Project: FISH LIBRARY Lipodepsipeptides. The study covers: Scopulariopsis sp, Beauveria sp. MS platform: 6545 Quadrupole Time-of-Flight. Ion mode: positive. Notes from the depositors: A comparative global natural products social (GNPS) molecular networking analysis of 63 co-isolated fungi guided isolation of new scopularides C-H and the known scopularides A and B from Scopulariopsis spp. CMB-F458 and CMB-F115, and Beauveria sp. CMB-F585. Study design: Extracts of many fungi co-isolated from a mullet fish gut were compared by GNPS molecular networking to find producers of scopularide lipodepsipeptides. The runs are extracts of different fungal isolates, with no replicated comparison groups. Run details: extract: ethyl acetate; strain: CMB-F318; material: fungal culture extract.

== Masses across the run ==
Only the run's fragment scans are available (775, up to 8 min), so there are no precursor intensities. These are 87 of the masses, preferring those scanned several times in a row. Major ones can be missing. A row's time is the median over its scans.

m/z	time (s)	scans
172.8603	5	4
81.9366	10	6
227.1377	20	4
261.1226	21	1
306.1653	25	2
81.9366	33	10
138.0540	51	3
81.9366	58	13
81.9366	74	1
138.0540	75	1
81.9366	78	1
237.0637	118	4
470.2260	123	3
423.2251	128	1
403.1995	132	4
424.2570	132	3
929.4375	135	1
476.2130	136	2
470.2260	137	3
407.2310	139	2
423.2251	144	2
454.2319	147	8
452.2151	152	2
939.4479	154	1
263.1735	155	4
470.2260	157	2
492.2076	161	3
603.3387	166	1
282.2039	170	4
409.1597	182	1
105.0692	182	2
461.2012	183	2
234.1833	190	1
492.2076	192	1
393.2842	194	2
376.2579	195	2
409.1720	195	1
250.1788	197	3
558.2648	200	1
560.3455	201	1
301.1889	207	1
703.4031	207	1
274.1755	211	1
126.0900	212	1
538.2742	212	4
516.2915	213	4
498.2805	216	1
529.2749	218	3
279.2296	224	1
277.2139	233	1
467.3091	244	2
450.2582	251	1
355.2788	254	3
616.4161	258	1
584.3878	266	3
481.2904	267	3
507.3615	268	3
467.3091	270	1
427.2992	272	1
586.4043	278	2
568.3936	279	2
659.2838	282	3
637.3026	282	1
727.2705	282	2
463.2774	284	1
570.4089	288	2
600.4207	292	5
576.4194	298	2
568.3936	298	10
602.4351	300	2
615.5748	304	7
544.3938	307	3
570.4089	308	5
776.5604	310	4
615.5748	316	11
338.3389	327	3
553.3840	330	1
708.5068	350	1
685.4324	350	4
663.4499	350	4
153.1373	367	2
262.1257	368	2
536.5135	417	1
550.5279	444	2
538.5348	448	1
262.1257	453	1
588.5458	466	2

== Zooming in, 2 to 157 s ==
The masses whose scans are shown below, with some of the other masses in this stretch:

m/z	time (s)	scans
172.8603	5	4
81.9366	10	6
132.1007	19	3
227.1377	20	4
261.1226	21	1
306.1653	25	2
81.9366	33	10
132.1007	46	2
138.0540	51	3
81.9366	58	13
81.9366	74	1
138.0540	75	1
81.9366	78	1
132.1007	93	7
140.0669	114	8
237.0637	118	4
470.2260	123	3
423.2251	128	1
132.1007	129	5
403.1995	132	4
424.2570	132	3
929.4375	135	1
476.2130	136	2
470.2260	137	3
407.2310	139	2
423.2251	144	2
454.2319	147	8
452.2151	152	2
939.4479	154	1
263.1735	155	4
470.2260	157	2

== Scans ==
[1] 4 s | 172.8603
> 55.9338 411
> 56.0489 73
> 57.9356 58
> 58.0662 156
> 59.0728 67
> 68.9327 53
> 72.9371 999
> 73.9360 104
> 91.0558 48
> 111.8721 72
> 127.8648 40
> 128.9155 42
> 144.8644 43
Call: Reads as inorganic or metal-containing ion. (p = 0.80)

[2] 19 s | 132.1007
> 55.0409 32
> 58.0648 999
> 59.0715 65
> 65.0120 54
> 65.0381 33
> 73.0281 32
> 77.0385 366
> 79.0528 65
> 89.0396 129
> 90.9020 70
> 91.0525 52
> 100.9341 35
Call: Composition C6H14NO2+; not identified further. A better scan would help confirm this. (p = 0.98).
Peak assignments:
- 58.0648 = C3H8N+
- 79.0528 = C6H7+
Ranked candidates:
- 26% Alanine betaine, CC(C(=O)[O-])[N+](C)(C)C as [M+H]+
- 5% (2-methoxy-2-oxoethyl)-trimethylazanium, COC(=O)C[N+](C)(C)C as [M]+
- 4% Beta-alanine betaine, C[N+](C)(C)CCC(=O)[O-] as [M+H]+
- 3% (3-hydroxy-2-oxopropyl)-trimethylazanium, C[N+](C)(C)CC(=O)CO as [M]+
- 62% something else

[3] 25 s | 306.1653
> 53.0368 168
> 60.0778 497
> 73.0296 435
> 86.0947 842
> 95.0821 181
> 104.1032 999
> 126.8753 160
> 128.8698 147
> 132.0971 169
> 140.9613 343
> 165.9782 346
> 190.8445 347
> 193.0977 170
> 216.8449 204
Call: Low-mass fragments fit 86.0947 C5H12N+, 73.0296 C3H5O2+. No formula scored well. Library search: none.

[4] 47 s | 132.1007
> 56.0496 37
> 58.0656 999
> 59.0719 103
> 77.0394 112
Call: Ion C6H14NO2+, likely [M+H]+ of C6H13NO2; structure open. (p = 0.73).
Peak assignments:
- 58.0656 = C3H8N+
Ranked candidates:
- 33% Alanine betaine, CC(C(=O)[O-])[N+](C)(C)C as [M+H]+
- 7% (2-methoxy-2-oxoethyl)-trimethylazanium, COC(=O)C[N+](C)(C)C as [M]+
- 4% Beta-alanine betaine, C[N+](C)(C)CCC(=O)[O-] as [M+H]+
- 4% (3-hydroxy-2-oxopropyl)-trimethylazanium, C[N+](C)(C)CC(=O)CO as [M]+
- 52% something else

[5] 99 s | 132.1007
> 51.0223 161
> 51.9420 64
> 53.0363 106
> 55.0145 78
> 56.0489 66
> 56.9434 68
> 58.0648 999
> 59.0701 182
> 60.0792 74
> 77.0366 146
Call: Ion C6H14NO2+, likely [M+H]+ of C6H13NO2; structure open. (p = 0.87).
Peak assignments:
- 51.0223 = C4H3+
- 56.0489 = C3H6N+
- 58.0648 = C3H8N+
- 60.0792 = C3H10N+

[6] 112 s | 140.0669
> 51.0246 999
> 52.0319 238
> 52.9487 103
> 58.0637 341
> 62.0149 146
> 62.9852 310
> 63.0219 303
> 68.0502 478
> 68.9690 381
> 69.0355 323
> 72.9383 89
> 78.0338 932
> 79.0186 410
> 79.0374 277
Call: Ion C5H11NNaO2+, likely [M+Na]+ of C5H11NO2; structure open. This ion alone may not settle the call. (p = 0.82).
Peak assignments:
- 51.0246 = C4H3+
- 58.0637 = C3H8N+
- 68.0502 = C4H6N+

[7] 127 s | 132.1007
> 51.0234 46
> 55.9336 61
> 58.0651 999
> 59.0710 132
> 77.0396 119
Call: Ion C6H14NO2+, likely [M+H]+ of C6H13NO2; structure open. (p = 0.73).
Peak assignments:
- 51.0234 = C4H3+
- 58.0651 = C3H8N+
Ranked candidates:
- 33% Alanine betaine, CC(C(=O)[O-])[N+](C)(C)C as [M+H]+
- 7% (2-methoxy-2-oxoethyl)-trimethylazanium, COC(=O)C[N+](C)(C)C as [M]+
- 4% Beta-alanine betaine, C[N+](C)(C)CCC(=O)[O-] as [M+H]+
- 4% (3-hydroxy-2-oxopropyl)-trimethylazanium, C[N+](C)(C)CC(=O)CO as [M]+
- 52% something else

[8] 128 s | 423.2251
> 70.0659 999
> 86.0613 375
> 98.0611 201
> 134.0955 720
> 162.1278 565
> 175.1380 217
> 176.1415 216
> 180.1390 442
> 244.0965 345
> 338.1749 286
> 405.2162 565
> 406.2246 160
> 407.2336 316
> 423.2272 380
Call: Best ion formula, uncertain: C25H31N2O4+. (p = 0.54).
Peak assignments:
- 70.0659 = C4H8N+
- 86.0613 = C4H8NO+
- 98.0611 = C5H8NO+
- 134.0955 = C9H12N+
- 162.1278 = C11H16N+
- 176.1415 = C12H18N+
- 180.1390 = C11H18NO+
- 244.0965 = C14H14NO3+
- 338.1749 = C21H24NO3+
- 405.2162 = C25H29N2O3+
- 423.2272 = precursor

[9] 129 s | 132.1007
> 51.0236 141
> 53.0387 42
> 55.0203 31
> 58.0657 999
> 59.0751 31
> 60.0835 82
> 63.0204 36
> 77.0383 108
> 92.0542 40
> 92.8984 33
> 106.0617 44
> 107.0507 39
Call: Ion C6H14NO2+, likely [M+H]+ of C6H13NO2; structure open. A better scan would help confirm this. (p = 0.82).
Peak assignments:
- 51.0236 = C4H3+
- 53.0387 = C4H5+
- 58.0657 = C3H8N+

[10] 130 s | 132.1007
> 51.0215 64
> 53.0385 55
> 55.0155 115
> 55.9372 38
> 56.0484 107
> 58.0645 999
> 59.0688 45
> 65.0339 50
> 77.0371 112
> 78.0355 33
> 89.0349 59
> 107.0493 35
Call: Composition C6H14NO2+; not identified further. A better scan would help confirm this. (p = 0.98).
Peak assignments:
- 51.0215 = C4H3+
- 53.0385 = C4H5+
- 56.0484 = C3H6N+
- 58.0645 = C3H8N+
Ranked candidates:
- 30% Alanine betaine, CC(C(=O)[O-])[N+](C)(C)C as [M+H]+
- 6% (2-methoxy-2-oxoethyl)-trimethylazanium, COC(=O)C[N+](C)(C)C as [M]+
- 4% Beta-alanine betaine, C[N+](C)(C)CCC(=O)[O-] as [M+H]+
- 3% (3-hydroxy-2-oxopropyl)-trimethylazanium, C[N+](C)(C)CC(=O)CO as [M]+
- 57% something else

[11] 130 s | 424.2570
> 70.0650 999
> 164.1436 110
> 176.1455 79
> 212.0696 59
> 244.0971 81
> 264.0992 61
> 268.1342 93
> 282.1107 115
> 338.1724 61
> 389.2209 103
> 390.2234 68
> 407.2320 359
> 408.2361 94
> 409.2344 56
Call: Best ion formula, uncertain: C25H34N3O3+. (p = 0.60).
Peak assignments:
- 70.0650 = C4H8N+
- 164.1436 = C11H18N+
- 212.0696 = C13H10NO2+
- 244.0971 = C14H14NO3+
- 264.0992 = C17H14NO2+
- 268.1342 = C17H18NO2+
- 282.1107 = C17H16NO3+
- 338.1724 = C21H24NO3+
- 389.2209 = C25H29N2O2+
- 407.2320 = C25H31N2O3+

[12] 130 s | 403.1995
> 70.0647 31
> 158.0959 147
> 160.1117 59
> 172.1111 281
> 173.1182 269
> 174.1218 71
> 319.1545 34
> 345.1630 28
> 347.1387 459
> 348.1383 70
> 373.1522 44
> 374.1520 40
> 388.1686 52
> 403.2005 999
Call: Losses from the precursor: C4H8 to 347.1387. Formula candidates: C25H27N2O3+ 0.75. Top candidate: [M+H]+ of C25H26N2O3. If C25H27N2O3+: fragments: 373.1522 C23H21N2O3+, 347.1387 C21H19N2O3+, 173.1182 C9H17O3+, 172.1111 C12H14N+, 160.1117 C11H14N+, 158.0959 C11H12N+, 70.0647 C4H8N+. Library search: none.

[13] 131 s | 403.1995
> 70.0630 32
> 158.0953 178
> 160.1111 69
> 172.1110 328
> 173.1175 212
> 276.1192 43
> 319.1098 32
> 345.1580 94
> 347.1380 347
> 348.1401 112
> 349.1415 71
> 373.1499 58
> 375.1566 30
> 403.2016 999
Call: Losses from the precursor: C4H8 to 347.1380. Low-mass fragments fit 70.0630 C4H8N+. No formula scored well. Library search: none.

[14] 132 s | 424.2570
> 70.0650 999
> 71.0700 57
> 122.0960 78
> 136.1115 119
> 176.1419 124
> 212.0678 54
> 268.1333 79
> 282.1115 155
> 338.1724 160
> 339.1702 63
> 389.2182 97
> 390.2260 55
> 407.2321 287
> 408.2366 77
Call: Best ion formula, uncertain: C25H34N3O3+. (p = 0.57).
Peak assignments:
- 70.0650 = C4H8N+
- 122.0960 = C8H12N+
- 136.1115 = C9H14N+
- 176.1419 = C12H18N+
- 212.0678 = C13H10NO2+
- 268.1333 = C17H18NO2+
- 282.1115 = C17H16NO3+
- 338.1724 = C21H24NO3+
- 339.1702 = C20H23N2O3+
- 389.2182 = C25H29N2O2+
- 407.2321 = C25H31N2O3+

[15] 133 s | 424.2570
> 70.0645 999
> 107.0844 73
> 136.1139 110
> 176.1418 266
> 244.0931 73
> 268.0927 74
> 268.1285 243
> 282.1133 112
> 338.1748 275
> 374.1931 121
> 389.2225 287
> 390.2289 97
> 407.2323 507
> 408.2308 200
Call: Best ion formula, uncertain: C25H34N3O3+. (p = 0.60).
Peak assignments:
- 70.0645 = C4H8N+
- 107.0844 = C8H11+
- 176.1418 = C12H18N+
- 244.0931 = C14H14NO3+
- 268.0927 = C16H14NO3+
- 282.1133 = C17H16NO3+
- 338.1748 = C21H24NO3+
- 389.2225 = C25H29N2O2+
- 407.2323 = C25H31N2O3+
- 408.2308 = C24H30N3O3+

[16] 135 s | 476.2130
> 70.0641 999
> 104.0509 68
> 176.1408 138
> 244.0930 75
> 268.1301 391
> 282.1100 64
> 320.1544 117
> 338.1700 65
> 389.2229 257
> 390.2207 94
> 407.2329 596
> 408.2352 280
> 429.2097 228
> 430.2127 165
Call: Best ion formula, uncertain: C25H31N3NaO5+. A better scan would help confirm this. (p = 0.65).
Peak assignments:
- 70.0641 = C4H8N+
- 104.0509 = C7H6N+
- 320.1544 = C14H23N3NaO4+
- 390.2207 = C24H28N3O2+
- 407.2329 = C25H31N2O3+
- 430.2127 = C24H29N3NaO3+
Ranked candidates for C25H31N3O5 [M+Na]+:
- 30% Citrinalin B, CC1(C)CC(=O)c2c(ccc3c2NC(=O)C32CC3([N+](=O)[O-])CN4CCCC4CC3C2(C)C)O1
- 7% Cycloexpansamine B, CC1(C)CC(=O)c2c(O)ccc3c2N1C(=O)C31CC2([N+](=O)[O-])CN3CCCC3CC2C1(C)C
- 63% something else

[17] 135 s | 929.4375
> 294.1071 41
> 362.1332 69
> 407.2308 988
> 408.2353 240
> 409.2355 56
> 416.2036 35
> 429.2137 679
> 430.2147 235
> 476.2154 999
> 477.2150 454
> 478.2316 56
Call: Ion C50H62N6NaO10+, likely [2M+Na]+ of C25H31N3O5; structure open. This ion alone may not settle the call. (p = 0.79)

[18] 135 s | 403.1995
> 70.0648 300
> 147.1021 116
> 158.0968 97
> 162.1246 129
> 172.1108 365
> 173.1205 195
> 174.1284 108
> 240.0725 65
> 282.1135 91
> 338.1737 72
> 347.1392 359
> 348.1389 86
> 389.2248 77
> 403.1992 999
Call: Losses from the precursor: C4H8 to 347.1392. Low-mass fragments fit 70.0648 C4H8N+. No formula scored well. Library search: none.

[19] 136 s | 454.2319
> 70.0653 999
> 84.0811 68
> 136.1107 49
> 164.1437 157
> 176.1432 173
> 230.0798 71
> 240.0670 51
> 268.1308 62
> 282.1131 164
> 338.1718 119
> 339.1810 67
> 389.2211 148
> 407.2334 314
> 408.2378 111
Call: Ion C25H32N3O5+, likely [M+H]+ of C25H31N3O5; structure open. (p = 0.82).
Peak assignments:
- 70.0653 = C4H8N+
- 84.0811 = C5H10N+
- 136.1107 = C9H14N+
- 164.1437 = C11H18N+
- 176.1432 = C12H18N+
- 230.0798 = C13H12NO3+
- 282.1131 = C17H16NO3+
Ranked candidates for C25H31N3O5 [M+H]+:
- 49% Citrinalin B, CC1(C)CC(=O)c2c(ccc3c2NC(=O)C32CC3([N+](=O)[O-])CN4CCCC4CC3C2(C)C)O1
- 23% Cycloexpansamine B, CC1(C)CC(=O)c2c(O)ccc3c2N1C(=O)C31CC2([N+](=O)[O-])CN3CCCC3CC2C1(C)C
- 28% something else

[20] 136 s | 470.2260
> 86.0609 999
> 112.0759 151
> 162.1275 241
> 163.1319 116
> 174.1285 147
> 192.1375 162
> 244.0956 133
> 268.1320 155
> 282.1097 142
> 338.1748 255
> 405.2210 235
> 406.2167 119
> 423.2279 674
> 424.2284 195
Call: Best ion formula, uncertain: C25H32N3O6+. (p = 0.58).
Peak assignments:
- 86.0609 = C4H8NO+
- 112.0759 = C6H10NO+
- 162.1275 = C11H16N+
- 174.1285 = C12H16N+
- 192.1375 = C12H18NO+
- 244.0956 = C14H14NO3+
- 268.1320 = C17H18NO2+
- 338.1748 = C21H24NO3+
Ranked candidates for C25H31N3O6 [M+H]+:
- 20% 17-Hydroxycitrinalin B, CC1(C)CC(=O)c2c(ccc3c2NC(=O)C32CC3([N+](=O)[O-])CN4CCC(O)C4CC3C2(C)C)O1
- 80% something else

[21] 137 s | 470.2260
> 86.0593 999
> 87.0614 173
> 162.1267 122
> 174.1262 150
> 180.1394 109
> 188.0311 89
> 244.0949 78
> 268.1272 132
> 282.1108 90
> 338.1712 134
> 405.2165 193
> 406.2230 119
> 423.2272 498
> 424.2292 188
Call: Best ion formula, uncertain: C25H32N3O6+. (p = 0.54).
Peak assignments:
- 86.0593 = C4H8NO+
- 162.1267 = C11H16N+
- 174.1262 = C12H16N+
- 180.1394 = C11H18NO+
- 244.0949 = C14H14NO3+
- 268.1272 = C12H18N3O4+
Ranked candidates for C25H31N3O6 [M+H]+:
- 10% 17-Hydroxycitrinalin B, CC1(C)CC(=O)c2c(ccc3c2NC(=O)C32CC3([N+](=O)[O-])CN4CCC(O)C4CC3C2(C)C)O1
- 90% something else

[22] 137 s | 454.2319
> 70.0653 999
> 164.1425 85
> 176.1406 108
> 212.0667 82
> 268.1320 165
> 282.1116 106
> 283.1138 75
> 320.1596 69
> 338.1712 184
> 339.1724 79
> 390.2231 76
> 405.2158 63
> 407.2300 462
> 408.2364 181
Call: Ion C25H32N3O5+, likely [M+H]+ of C25H31N3O5; structure open. (p = 0.82).
Peak assignments:
- 70.0653 = C4H8N+
- 164.1425 = C11H18N+
- 212.0667 = C8H10N3O4+
- 268.1320 = C17H18NO2+
- 282.1116 = C17H16NO3+
Ranked candidates for C25H31N3O5 [M+H]+:
- 49% Citrinalin B, CC1(C)CC(=O)c2c(ccc3c2NC(=O)C32CC3([N+](=O)[O-])CN4CCCC4CC3C2(C)C)O1
- 23% Cycloexpansamine B, CC1(C)CC(=O)c2c(O)ccc3c2N1C(=O)C31CC2([N+](=O)[O-])CN3CCCC3CC2C1(C)C
- 28% something else

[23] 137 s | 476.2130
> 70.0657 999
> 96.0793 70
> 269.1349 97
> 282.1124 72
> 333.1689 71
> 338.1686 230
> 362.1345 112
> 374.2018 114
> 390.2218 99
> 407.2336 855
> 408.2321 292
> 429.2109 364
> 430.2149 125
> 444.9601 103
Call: Comes out with scan 17, and together they fit one molecule, C25H31N3O5, as [2M+Na]+ there and [M+Na]+ here. That would make the ion C25H31N3NaO5+.
Peak assignments:
- 70.0657 = C4H8N+
- 407.2336 = C25H31N2O3+
Ranked candidates for C25H31N3O5 [M+Na]+:
- 30% Citrinalin B, CC1(C)CC(=O)c2c(ccc3c2NC(=O)C32CC3([N+](=O)[O-])CN4CCCC4CC3C2(C)C)O1
- 7% Cycloexpansamine B, CC1(C)CC(=O)c2c(O)ccc3c2N1C(=O)C31CC2([N+](=O)[O-])CN3CCCC3CC2C1(C)C
- 63% something else

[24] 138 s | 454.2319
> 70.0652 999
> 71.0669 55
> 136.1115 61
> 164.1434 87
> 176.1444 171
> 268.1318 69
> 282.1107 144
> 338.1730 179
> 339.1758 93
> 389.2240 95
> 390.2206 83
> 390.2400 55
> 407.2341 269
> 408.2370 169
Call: Ion C25H32N3O5+, likely [M+H]+ of C25H31N3O5; structure open. (p = 0.82).
Peak assignments:
- 70.0652 = C4H8N+
- 136.1115 = C9H14N+
- 164.1434 = C11H18N+
- 176.1444 = C12H18N+
- 268.1318 = C17H18NO2+
- 390.2206 = C24H28N3O2+
Ranked candidates for C25H31N3O5 [M+H]+:
- 49% Citrinalin B, CC1(C)CC(=O)c2c(ccc3c2NC(=O)C32CC3([N+](=O)[O-])CN4CCCC4CC3C2(C)C)O1
- 23% Cycloexpansamine B, CC1(C)CC(=O)c2c(O)ccc3c2N1C(=O)C31CC2([N+](=O)[O-])CN3CCCC3CC2C1(C)C
- 28% something else

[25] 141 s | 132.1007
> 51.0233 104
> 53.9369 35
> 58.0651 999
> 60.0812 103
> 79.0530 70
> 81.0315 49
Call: Composition C6H14NO2+; not identified further. A better scan would help confirm this. (p = 0.98).
Peak assignments:
- 51.0233 = C4H3+
- 58.0651 = C3H8N+
- 60.0812 = C3H10N+
- 79.0530 = C6H7+
Ranked candidates:
- 30% Alanine betaine, CC(C(=O)[O-])[N+](C)(C)C as [M+H]+
- 6% (2-methoxy-2-oxoethyl)-trimethylazanium, COC(=O)C[N+](C)(C)C as [M]+
- 4% Beta-alanine betaine, C[N+](C)(C)CCC(=O)[O-] as [M+H]+
- 3% (3-hydroxy-2-oxopropyl)-trimethylazanium, C[N+](C)(C)CC(=O)CO as [M]+
- 57% something else

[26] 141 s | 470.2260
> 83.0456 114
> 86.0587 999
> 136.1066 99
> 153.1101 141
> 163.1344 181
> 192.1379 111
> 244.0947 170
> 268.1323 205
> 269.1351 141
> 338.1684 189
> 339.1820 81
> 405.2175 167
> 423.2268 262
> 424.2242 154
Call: Best ion formula, uncertain: C25H32N3O6+. (p = 0.80).
Peak assignments:
- 86.0587 = C4H8NO+
- 136.1066 = C4H14N3O2+
- 192.1379 = C12H18NO+
- 268.1323 = C17H18NO2+
- 269.1351 = C14H21O5+
- 338.1684 = C16H24N3O5+
- 424.2242 = C24H30N3O4+
Ranked candidates for C25H31N3O6 [M+H]+:
- 15% 17-Hydroxycitrinalin B, CC1(C)CC(=O)c2c(ccc3c2NC(=O)C32CC3([N+](=O)[O-])CN4CCC(O)C4CC3C2(C)C)O1
- 85% something else

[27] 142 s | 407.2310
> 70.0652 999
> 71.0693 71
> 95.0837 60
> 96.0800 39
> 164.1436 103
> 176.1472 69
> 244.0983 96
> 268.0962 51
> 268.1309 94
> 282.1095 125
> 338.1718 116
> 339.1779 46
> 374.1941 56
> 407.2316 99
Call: Low-mass fragments fit 164.1436 C11H18N+, 70.0652 C4H8N+. Formula candidates: C17H35N4O5S+ 0.16. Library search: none.

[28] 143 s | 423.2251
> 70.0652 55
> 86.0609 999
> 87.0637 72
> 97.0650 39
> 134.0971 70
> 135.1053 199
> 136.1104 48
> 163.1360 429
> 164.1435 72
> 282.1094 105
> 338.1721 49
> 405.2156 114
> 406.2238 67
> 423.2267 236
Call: Best ion formula, uncertain: C25H31N2O4+. (p = 0.59).
Peak assignments:
- 70.0652 = C4H8N+
- 86.0609 = C4H8NO+
- 134.0971 = C9H12N+
- 164.1435 = C11H18N+
- 282.1094 = C17H16NO3+
- 338.1721 = C21H24NO3+
- 405.2156 = C25H29N2O3+
- 423.2267 = precursor

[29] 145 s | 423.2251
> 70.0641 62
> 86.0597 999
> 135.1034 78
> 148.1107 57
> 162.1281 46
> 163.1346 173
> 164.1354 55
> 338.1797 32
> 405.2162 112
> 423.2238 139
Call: Losses from the precursor: H2O to 405.2162. Low-mass fragments fit 86.0597 C4H8NO+, 70.0641 C4H8N+. No formula scored well. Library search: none.

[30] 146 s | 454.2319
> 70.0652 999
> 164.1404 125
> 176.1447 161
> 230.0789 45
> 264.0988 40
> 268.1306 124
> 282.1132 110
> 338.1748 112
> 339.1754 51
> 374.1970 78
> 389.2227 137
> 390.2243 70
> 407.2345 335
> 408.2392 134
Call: Ion C25H32N3O5+, likely [M+H]+ of C25H31N3O5; structure open. (p = 0.82).
Peak assignments:
- 70.0652 = C4H8N+
- 164.1404 = C6H18N3O2+
- 176.1447 = C12H18N+
- 282.1132 = C17H16NO3+
- 338.1748 = C21H24NO3+
- 374.1970 = C21H28NO5+
Ranked candidates for C25H31N3O5 [M+H]+:
- 49% Citrinalin B, CC1(C)CC(=O)c2c(ccc3c2NC(=O)C32CC3([N+](=O)[O-])CN4CCCC4CC3C2(C)C)O1
- 23% Cycloexpansamine B, CC1(C)CC(=O)c2c(O)ccc3c2N1C(=O)C31CC2([N+](=O)[O-])CN3CCCC3CC2C1(C)C
- 28% something else

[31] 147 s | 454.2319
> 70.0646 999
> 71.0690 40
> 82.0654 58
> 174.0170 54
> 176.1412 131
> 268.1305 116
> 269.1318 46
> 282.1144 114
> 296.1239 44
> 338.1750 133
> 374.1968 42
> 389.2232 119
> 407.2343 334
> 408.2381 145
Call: Ion C25H32N3O5+, likely [M+H]+ of C25H31N3O5; structure open. (p = 0.83).
Peak assignments:
- 70.0646 = C4H8N+
- 82.0654 = C5H8N+
- 176.1412 = C12H18N+
- 282.1144 = C17H16NO3+
- 338.1750 = C21H24NO3+
- 374.1968 = C21H28NO5+
Ranked candidates for C25H31N3O5 [M+H]+:
- 49% Citrinalin B, CC1(C)CC(=O)c2c(ccc3c2NC(=O)C32CC3([N+](=O)[O-])CN4CCCC4CC3C2(C)C)O1
- 23% Cycloexpansamine B, CC1(C)CC(=O)c2c(O)ccc3c2N1C(=O)C31CC2([N+](=O)[O-])CN3CCCC3CC2C1(C)C
- 28% something else

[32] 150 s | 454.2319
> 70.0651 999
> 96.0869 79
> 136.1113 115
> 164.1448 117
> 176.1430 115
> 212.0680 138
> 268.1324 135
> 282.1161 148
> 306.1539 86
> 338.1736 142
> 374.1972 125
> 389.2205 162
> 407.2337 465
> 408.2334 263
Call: Ion C25H32N3O5+, likely [M+H]+ of C25H31N3O5; structure open. (p = 0.81).
Peak assignments:
- 70.0651 = C4H8N+
- 136.1113 = C9H14N+
- 164.1448 = C11H18N+
- 176.1430 = C12H18N+
- 268.1324 = C17H18NO2+
- 374.1972 = C21H28NO5+
Ranked candidates for C25H31N3O5 [M+H]+:
- 49% Citrinalin B, CC1(C)CC(=O)c2c(ccc3c2NC(=O)C32CC3([N+](=O)[O-])CN4CCCC4CC3C2(C)C)O1
- 23% Cycloexpansamine B, CC1(C)CC(=O)c2c(O)ccc3c2N1C(=O)C31CC2([N+](=O)[O-])CN3CCCC3CC2C1(C)C
- 28% something else

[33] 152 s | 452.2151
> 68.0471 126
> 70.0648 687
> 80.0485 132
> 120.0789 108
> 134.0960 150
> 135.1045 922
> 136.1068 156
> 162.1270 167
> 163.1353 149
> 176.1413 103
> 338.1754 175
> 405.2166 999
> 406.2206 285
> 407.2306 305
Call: Low-mass fragments fit 70.0648 C4H8N+. No formula scored well. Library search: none.

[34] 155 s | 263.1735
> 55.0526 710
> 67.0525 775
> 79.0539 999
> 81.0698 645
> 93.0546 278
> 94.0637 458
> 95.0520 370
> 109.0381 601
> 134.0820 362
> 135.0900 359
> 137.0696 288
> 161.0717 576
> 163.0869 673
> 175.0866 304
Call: Best ion formula, uncertain: C15H23N2O2+. A better scan would help confirm this. (p = 0.79).
Peak assignments:
- 55.0526 = C4H7+
- 67.0525 = C5H7+
- 79.0539 = C6H7+
- 81.0698 = C6H9+
- 94.0637 = C6H8N+
- 109.0381 = C5H5N2O+
- 135.0900 = C8H11N2+
- 137.0696 = C7H9N2O+
- 161.0717 = C9H9N2O+
- 163.0869 = C9H11N2O+
- 175.0866 = C10H11N2O+
Ranked candidates for C15H22N2O2 [M+H]+:
- 34% Hydrogenated MDI, O=C=NC1CCC(CC2CCC(N=C=O)CC2)CC1
- 4% 1-isocyanato-2-[(4-isocyanatocyclohexyl)methyl]cyclohexane, O=C=NC1CCC(CC2CCCCC2N=C=O)CC1
- 62% something else

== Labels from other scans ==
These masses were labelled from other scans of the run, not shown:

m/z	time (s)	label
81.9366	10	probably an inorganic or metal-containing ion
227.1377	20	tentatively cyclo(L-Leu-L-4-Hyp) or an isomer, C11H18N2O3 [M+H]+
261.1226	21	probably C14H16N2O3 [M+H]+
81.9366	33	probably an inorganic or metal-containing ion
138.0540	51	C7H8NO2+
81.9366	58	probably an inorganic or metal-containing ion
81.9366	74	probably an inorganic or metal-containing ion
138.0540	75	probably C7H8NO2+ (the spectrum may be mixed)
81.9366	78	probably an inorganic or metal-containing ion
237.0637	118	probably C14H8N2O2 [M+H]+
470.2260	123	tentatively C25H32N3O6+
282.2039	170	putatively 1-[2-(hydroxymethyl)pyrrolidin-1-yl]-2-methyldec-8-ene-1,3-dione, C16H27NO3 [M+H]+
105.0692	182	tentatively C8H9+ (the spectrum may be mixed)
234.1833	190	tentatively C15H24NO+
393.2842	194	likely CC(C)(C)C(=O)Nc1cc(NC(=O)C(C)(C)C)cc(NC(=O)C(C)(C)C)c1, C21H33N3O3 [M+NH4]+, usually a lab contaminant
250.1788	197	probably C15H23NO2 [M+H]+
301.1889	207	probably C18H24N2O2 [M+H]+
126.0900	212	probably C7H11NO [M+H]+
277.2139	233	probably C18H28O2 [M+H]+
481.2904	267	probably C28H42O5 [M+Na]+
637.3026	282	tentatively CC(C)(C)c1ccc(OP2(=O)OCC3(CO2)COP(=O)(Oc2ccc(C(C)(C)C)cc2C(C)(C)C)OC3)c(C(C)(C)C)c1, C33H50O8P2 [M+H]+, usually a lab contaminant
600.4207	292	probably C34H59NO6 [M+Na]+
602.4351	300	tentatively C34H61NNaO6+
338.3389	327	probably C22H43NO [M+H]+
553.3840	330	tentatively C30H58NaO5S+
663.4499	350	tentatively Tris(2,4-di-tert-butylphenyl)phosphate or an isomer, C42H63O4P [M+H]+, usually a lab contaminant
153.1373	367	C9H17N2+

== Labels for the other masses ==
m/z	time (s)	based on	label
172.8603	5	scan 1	probably an inorganic or metal-containing ion
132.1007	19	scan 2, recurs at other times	probably C6H14NO2+ (perhaps background, or a peak's tail)
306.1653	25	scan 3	no label
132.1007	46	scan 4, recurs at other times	probably C6H13NO2 [M+H]+ (perhaps background, or a peak's tail)
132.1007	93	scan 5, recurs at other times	probably C6H13NO2 [M+H]+ (perhaps background, or a peak's tail)
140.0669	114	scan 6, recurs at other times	probably C5H11NO2 [M+Na]+ (perhaps background, or a peak's tail)
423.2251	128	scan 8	tentatively C25H31N2O4+
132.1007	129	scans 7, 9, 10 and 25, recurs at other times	probably C6H13NO2 [M+H]+ (perhaps background, or a peak's tail)
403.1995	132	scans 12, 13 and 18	no label
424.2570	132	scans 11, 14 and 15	tentatively C25H34N3O3+
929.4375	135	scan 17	probably C25H31N3O5 [2M+Na]+
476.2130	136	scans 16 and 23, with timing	probably [M+Na]+ of the molecule that gives 929.4375 (C25H31N3O5)
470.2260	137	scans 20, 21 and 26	tentatively C25H32N3O6+
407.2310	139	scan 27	no label
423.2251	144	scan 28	tentatively C25H31N2O4+
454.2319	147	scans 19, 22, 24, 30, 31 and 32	probably C25H31N3O5 [M+H]+
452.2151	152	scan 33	no label
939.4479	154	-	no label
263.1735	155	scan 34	tentatively C15H23N2O2+
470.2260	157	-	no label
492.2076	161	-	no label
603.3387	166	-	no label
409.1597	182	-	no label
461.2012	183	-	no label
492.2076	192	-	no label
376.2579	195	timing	probably [M+H]+ of the molecule that gives 393.2842 (C21H33N3O3), usually a lab contaminant
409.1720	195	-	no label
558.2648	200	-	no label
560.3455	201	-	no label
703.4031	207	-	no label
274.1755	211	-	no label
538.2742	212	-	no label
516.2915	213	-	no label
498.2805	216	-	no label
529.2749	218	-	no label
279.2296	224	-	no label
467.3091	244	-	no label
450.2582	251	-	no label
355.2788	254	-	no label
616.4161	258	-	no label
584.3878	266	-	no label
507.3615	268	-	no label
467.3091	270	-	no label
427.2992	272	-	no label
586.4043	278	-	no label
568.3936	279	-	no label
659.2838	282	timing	probably [M+Na]+ of the molecule that gives 637.3026 (C33H50O8P2), usually a lab contaminant
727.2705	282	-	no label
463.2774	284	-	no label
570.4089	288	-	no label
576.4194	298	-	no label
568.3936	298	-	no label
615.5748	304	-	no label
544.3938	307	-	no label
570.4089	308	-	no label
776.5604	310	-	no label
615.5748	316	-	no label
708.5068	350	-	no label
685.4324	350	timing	probably [M+Na]+ of the molecule that gives 663.4499 (tentatively Tris(2,4-di-tert-butylphenyl)phosphate or an isomer), usually a lab contaminant
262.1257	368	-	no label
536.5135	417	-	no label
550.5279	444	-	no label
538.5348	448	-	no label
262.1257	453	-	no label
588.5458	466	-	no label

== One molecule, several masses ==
- At 135 s, 2 masses probably come from one molecule, C25H31N3O5: 929.4375 [2M+Na]+ and 476.2130 [M+Na]+.
- At 194 s, 2 masses probably come from one molecule, likely CC(C)(C)C(=O)Nc1cc(NC(=O)C(C)(C)C)cc(NC(=O)C(C)(C)C)c1 (C21H33N3O3), usually a lab contaminant: 393.2842 [M+NH4]+ and 376.2579 [M+H]+.
- At 282 s, 2 masses probably come from one molecule, tentatively CC(C)(C)c1ccc(OP2(=O)OCC3(CO2)COP(=O)(Oc2ccc(C(C)(C)C)cc2C(C)(C)C)OC3)c(C(C)(C)C)c1 (C33H50O8P2), usually a lab contaminant: 637.3026 [M+H]+ and 659.2838 [M+Na]+.
- At 350 s, 2 masses probably come from one molecule, tentatively Tris(2,4-di-tert-butylphenyl)phosphate or an isomer (C42H63O4P), usually a lab contaminant: 663.4499 [M+H]+ and 685.4324 [M+Na]+.